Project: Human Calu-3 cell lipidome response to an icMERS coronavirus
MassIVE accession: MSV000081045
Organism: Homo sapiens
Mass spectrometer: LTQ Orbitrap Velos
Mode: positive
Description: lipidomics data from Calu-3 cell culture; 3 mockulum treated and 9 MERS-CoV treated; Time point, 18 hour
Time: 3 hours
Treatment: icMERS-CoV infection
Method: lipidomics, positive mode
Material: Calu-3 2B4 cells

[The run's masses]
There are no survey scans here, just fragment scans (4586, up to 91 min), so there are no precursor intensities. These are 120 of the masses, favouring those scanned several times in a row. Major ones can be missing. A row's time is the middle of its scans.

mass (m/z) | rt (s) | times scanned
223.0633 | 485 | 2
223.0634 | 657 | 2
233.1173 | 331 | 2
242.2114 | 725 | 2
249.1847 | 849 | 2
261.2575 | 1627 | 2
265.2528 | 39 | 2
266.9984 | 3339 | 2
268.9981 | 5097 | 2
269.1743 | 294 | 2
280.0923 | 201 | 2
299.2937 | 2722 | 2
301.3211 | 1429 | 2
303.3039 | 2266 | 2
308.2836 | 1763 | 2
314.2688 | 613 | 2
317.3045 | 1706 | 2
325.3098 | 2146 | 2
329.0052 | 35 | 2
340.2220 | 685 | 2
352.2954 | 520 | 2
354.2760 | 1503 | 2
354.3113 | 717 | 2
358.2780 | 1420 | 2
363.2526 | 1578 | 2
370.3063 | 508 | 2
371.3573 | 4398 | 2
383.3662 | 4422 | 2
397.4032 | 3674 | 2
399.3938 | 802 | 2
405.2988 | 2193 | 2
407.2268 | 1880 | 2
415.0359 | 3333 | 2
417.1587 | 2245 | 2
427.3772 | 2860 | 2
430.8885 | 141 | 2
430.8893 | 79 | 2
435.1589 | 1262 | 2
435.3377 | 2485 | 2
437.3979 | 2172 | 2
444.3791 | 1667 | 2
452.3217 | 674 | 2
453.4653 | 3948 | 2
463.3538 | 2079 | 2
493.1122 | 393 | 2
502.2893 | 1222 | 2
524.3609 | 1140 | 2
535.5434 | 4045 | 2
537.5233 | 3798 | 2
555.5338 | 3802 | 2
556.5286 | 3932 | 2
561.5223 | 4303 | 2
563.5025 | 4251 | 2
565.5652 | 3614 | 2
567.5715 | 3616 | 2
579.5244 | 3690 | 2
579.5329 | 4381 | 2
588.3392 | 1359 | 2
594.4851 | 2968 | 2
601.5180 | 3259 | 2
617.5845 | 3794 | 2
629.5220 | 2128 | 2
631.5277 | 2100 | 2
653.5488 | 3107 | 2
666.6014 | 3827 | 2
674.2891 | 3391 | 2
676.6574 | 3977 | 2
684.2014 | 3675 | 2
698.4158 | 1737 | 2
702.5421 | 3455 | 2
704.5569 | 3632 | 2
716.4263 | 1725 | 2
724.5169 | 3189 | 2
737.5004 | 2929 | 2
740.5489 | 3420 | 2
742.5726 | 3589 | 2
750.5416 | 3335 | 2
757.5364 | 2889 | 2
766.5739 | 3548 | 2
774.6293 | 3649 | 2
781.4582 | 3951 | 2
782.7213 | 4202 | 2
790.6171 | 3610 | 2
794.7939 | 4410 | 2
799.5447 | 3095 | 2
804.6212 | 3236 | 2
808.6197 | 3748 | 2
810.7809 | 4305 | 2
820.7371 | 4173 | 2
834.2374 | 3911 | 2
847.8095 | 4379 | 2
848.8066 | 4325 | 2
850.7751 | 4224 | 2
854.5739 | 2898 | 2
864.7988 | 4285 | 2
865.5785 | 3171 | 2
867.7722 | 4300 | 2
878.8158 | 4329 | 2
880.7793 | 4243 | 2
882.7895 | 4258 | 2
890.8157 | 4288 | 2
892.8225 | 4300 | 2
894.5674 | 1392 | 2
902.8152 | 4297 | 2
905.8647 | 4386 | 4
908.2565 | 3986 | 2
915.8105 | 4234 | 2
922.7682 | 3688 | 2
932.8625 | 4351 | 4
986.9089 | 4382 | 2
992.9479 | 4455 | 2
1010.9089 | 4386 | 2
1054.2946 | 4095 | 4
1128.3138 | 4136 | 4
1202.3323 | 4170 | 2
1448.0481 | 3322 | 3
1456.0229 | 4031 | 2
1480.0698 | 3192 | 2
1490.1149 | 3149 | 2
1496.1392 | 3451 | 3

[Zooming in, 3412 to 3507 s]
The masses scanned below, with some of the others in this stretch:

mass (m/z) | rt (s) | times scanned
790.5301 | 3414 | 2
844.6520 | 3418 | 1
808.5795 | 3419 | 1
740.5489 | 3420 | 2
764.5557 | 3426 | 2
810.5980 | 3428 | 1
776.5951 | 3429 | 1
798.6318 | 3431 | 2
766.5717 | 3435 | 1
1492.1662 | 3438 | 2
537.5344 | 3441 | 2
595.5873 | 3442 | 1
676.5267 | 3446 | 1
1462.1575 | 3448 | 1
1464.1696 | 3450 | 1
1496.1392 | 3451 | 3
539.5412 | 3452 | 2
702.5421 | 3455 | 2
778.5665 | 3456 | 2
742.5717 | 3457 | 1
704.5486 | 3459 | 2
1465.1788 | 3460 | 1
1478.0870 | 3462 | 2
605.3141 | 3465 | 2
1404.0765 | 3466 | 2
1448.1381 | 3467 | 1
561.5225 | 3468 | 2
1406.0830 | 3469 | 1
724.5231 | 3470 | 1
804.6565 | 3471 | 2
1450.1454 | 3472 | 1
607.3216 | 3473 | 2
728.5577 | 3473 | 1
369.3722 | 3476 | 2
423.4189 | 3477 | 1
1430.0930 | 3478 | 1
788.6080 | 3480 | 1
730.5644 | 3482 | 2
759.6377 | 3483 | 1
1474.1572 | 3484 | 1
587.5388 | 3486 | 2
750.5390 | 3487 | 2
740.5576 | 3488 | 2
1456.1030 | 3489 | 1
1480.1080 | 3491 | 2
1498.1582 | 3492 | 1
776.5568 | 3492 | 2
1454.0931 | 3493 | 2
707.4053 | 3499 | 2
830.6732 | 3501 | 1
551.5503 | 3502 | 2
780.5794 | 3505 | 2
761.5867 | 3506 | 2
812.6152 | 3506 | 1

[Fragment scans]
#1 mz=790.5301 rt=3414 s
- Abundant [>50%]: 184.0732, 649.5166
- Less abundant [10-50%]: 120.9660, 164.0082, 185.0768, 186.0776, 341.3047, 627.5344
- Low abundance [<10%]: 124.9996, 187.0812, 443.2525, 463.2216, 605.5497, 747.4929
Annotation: Best ion formula, uncertain: C43H78NNaO8P+.
Assigned peaks: 164.0082 = C2H8NNaO4P+ | 341.3047 = C21H41O3+ | 463.2216 = C23H37NaO6P+ | 747.4929 = C41H73NaO8P+

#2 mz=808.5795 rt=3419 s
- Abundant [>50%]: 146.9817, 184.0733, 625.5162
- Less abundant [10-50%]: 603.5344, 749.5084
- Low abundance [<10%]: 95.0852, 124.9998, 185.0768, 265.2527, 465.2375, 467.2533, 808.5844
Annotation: Best ion formula, uncertain: C44H84NNaO8P+. A better scan would help confirm this.
Assigned peaks: 146.9817 = C2H5NaO4P+ | 465.2375 = C23H39NaO6P+ | 749.5084 = C41H75NaO8P+ | 808.5844 = precursor

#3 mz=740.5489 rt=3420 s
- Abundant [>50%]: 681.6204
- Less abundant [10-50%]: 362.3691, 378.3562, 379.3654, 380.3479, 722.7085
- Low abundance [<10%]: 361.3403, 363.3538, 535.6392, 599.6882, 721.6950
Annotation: Best ion formula, uncertain: C42H77NO7P+. What was isolated is the M+2 isotope of that ion.

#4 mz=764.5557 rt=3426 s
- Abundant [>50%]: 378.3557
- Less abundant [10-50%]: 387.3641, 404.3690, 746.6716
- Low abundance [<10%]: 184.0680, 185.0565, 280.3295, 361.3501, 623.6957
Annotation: Best ion formula, uncertain: C44H79NO7P+. A better scan would help confirm this. Much of the strong signal is not assigned to this ion.

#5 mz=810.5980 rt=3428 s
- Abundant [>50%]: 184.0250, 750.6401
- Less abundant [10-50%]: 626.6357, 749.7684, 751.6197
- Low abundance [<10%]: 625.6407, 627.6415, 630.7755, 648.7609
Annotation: Best ion formula, uncertain: C46H85NO8P+. A better scan would help confirm this. Much of the strong signal is not assigned to this ion.

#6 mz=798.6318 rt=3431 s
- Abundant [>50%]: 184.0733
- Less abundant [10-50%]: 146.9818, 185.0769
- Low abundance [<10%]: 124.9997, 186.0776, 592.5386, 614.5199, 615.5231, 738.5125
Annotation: Best ion formula, uncertain: C46H89NO7P+. A better scan would help confirm this.
Assigned peaks: 184.0733 = C5H15NO4P+

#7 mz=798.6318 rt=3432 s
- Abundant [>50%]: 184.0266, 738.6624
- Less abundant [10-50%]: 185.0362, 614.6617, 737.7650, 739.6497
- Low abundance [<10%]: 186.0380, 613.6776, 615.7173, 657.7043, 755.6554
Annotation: Ion formula C46H89NO7P+; adduct and structure open. A better scan would help confirm this.

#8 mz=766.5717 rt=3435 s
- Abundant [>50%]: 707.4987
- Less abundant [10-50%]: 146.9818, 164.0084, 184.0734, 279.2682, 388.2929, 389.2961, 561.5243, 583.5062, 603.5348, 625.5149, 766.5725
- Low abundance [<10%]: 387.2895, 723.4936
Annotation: Best ion formula, uncertain: C44H81NO7P+.
Assigned peaks: 184.0734 = C5H15NO4P+ | 279.2682 = C19H35O+ | 387.2895 = C25H39O3+ | 561.5243 = C37H69O3+ | 583.5062 = C39H67O3+ | 603.5348 = C39H71O4+ | 625.5149 = C34H74O7P+ | 707.4987 = C41H72O7P+ | 766.5725 = precursor

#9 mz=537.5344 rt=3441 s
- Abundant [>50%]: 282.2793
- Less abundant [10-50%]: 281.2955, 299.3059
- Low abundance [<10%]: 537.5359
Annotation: [M+H]+ of C34H68N2O2; probably N-[2-(hexadecanoylamino)ethyl]hexadecanamide, CCCCCCCCCCCCCCCC(=O)NCCNC(=O)CCCCCCCCCCCCCCC or a near isomer.
Assigned peaks: 281.2955 = C18H37N2+ | 282.2793 = C18H36NO+ | 299.3059 = C18H39N2O+ | 537.5359 = precursor

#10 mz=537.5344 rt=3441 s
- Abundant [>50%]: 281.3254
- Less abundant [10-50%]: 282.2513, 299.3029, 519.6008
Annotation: Ion formula C34H69N2O2+; adduct and structure open. A better scan would help confirm this. Much of the strong signal is not assigned to this ion.

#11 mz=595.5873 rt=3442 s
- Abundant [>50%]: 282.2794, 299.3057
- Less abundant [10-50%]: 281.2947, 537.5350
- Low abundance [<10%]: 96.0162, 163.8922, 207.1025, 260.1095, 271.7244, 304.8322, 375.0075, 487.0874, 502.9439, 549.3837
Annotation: Tentative formulas, best first: C36H75N4O2+ 0.33.

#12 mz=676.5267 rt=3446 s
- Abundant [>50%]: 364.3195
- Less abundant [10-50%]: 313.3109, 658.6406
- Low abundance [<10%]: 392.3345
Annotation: Best ion formula, uncertain: C37H75NO7P+.
Assigned peaks: 313.3109 = C20H41O2+ | 364.3195 = C23H42NO2+

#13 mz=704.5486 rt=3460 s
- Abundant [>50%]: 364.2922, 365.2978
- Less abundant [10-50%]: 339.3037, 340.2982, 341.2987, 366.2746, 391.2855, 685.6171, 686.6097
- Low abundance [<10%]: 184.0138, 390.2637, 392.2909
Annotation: Best ion formula, uncertain: C39H77NO7P+. What was isolated is the M+2 isotope of that ion.

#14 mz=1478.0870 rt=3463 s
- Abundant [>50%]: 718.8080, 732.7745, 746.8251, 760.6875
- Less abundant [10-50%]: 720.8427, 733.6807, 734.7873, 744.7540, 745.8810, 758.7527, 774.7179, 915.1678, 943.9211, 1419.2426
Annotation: Best ion formula, uncertain: C82H156N2NaO14P2+. This ion alone may not settle the call. Much of the strong signal is not assigned to this ion.

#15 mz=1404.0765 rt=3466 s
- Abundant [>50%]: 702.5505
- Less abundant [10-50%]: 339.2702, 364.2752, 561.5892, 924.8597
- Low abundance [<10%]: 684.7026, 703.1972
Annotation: Best ion formula, uncertain: C78H153N2O14P2+. This ion alone may not settle the call. Much of the strong signal is not assigned to this ion.

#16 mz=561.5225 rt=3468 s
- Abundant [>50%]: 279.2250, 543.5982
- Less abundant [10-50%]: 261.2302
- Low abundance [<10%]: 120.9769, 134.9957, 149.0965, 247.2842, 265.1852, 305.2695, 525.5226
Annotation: Best ion formula, uncertain: C37H69O3+. A better scan would help confirm this. Much of the strong signal is not assigned to this ion.

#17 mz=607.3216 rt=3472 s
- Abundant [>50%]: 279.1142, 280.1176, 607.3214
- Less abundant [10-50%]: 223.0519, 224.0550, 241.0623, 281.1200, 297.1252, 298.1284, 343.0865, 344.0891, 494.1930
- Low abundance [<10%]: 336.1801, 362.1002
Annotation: Best ion formula, uncertain: C33H51O6P2+. What was isolated is the M+2 isotope of that ion.

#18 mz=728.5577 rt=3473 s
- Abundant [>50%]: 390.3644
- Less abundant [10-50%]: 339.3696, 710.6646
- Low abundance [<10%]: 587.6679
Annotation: Best ion formula, uncertain: C41H79NO7P+. A better scan would help confirm this.

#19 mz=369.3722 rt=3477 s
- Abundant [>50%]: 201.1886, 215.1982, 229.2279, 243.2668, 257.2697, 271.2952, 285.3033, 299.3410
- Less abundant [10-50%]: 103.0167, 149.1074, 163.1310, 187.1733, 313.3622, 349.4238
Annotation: Best ion formula, uncertain: C24H49O2+. Much of the strong signal is not assigned to this ion.

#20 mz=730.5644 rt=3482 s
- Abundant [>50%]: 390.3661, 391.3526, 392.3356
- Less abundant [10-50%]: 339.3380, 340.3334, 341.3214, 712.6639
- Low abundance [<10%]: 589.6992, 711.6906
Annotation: Best ion formula, uncertain: C41H79NO7P+. What was isolated is the M+2 isotope of that ion.

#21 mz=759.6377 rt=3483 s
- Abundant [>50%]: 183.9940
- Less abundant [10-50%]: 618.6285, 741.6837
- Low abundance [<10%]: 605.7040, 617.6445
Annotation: Best ion formula, uncertain: C43H88N2O6P+. A better scan would help confirm this.

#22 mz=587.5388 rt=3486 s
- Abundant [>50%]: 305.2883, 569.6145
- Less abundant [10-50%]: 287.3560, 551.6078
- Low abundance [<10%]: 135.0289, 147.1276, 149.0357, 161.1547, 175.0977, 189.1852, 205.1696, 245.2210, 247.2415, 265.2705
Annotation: Best ion formula, uncertain: C39H71O3+. A better scan would help confirm this. Much of the strong signal is not assigned to this ion.

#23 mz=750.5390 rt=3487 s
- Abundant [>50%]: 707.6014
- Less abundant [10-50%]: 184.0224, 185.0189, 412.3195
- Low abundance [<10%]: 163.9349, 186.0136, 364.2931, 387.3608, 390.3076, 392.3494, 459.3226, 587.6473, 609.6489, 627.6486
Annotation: Ion formula C41H78NNaO7P+; adduct and structure open. A better scan would help confirm this. Much of the strong signal is not assigned to this ion.

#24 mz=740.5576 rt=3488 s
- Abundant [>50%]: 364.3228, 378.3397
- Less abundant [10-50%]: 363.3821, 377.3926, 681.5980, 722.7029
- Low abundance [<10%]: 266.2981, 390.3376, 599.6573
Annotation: Ion formula C42H79NO7P+; adduct and structure open. A better scan would help confirm this.

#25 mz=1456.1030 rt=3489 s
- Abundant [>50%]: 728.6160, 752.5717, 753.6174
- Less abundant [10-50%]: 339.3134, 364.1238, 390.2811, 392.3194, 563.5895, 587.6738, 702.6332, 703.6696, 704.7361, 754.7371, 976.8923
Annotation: Best ion formula, uncertain: C82H157N2O14P2+. This ion alone may not settle the call. Much of the strong signal is not assigned to this ion.

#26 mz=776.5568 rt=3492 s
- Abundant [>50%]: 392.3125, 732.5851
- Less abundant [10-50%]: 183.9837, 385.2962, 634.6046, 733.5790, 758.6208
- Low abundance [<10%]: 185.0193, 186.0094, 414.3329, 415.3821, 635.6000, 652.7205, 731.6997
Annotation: Best ion formula, uncertain: C45H79NO7P+. A better scan would help confirm this.

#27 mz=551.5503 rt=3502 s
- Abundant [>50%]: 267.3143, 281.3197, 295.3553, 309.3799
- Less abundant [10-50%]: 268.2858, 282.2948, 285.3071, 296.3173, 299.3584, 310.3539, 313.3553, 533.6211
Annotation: Ion formula C35H71N2O2+; adduct and structure open. A better scan would help confirm this. Much of the strong signal is not assigned to this ion.

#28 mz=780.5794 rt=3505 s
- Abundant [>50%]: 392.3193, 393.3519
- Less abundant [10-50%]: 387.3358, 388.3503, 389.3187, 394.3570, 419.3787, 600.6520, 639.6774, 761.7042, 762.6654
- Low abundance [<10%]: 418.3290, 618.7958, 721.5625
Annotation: Best ion formula, uncertain: C45H81NO7P+. What was isolated is the M+2 isotope of that ion.

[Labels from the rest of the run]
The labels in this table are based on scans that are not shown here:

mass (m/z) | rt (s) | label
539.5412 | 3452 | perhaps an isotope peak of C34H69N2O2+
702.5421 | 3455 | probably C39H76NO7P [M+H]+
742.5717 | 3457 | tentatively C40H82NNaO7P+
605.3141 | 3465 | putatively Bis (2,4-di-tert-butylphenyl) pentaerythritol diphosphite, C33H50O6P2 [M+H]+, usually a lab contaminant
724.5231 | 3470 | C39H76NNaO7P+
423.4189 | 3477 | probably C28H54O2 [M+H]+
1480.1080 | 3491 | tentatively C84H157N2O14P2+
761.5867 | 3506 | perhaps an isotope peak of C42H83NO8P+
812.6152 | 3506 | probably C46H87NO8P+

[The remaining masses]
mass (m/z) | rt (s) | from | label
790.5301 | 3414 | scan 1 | tentatively C43H78NNaO8P+
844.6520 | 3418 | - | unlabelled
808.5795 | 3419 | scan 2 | tentatively C44H84NNaO8P+
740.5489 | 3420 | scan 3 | perhaps an isotope peak of C42H77NO7P+
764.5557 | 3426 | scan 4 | tentatively C44H79NO7P+ (the spectrum may be mixed)
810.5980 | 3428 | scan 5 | tentatively C46H85NO8P+ (the spectrum may be mixed)
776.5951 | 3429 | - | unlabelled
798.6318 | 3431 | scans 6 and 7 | tentatively C46H89NO7P+
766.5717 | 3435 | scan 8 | tentatively C44H81NO7P+
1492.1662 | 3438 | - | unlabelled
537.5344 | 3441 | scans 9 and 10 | likely N-[2-(hexadecanoylamino)ethyl]hexadecanamide or an isomer, C34H68N2O2 [M+H]+, usually a lab contaminant
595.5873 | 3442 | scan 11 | unlabelled
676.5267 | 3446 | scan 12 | tentatively C37H75NO7P+
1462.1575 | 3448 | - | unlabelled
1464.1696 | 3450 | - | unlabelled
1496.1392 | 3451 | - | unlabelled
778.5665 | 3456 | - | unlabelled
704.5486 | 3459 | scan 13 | perhaps an isotope peak of C39H77NO7P+
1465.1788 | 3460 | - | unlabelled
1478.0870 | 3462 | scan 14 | tentatively C82H156N2NaO14P2+ (the spectrum may be mixed)
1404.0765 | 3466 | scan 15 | tentatively C78H153N2O14P2+ (the spectrum may be mixed)
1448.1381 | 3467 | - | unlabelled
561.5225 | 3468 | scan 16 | tentatively C37H69O3+ (the spectrum may be mixed)
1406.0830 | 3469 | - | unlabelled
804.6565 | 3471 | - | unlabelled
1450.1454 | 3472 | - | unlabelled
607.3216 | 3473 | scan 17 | perhaps an isotope peak of C33H51O6P2+
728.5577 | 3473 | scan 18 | tentatively C41H79NO7P+
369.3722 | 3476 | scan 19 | tentatively C24H49O2+ (the spectrum may be mixed)
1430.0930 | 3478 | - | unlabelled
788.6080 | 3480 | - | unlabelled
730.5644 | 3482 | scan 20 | perhaps an isotope peak of C41H79NO7P+
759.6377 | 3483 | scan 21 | tentatively C43H88N2O6P+
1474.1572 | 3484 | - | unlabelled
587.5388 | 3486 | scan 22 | tentatively C39H71O3+ (the spectrum may be mixed)
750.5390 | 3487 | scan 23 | probably C41H78NNaO7P+ (the spectrum may be mixed)
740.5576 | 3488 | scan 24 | probably C42H79NO7P+
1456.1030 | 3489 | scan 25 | tentatively C82H157N2O14P2+ (the spectrum may be mixed)
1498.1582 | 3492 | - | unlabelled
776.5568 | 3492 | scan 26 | tentatively C45H79NO7P+
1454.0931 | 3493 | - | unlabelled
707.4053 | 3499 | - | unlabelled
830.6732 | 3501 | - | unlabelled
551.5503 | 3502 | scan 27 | probably C35H71N2O2+ (the spectrum may be mixed)
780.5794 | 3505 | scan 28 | perhaps an isotope peak of C45H81NO7P+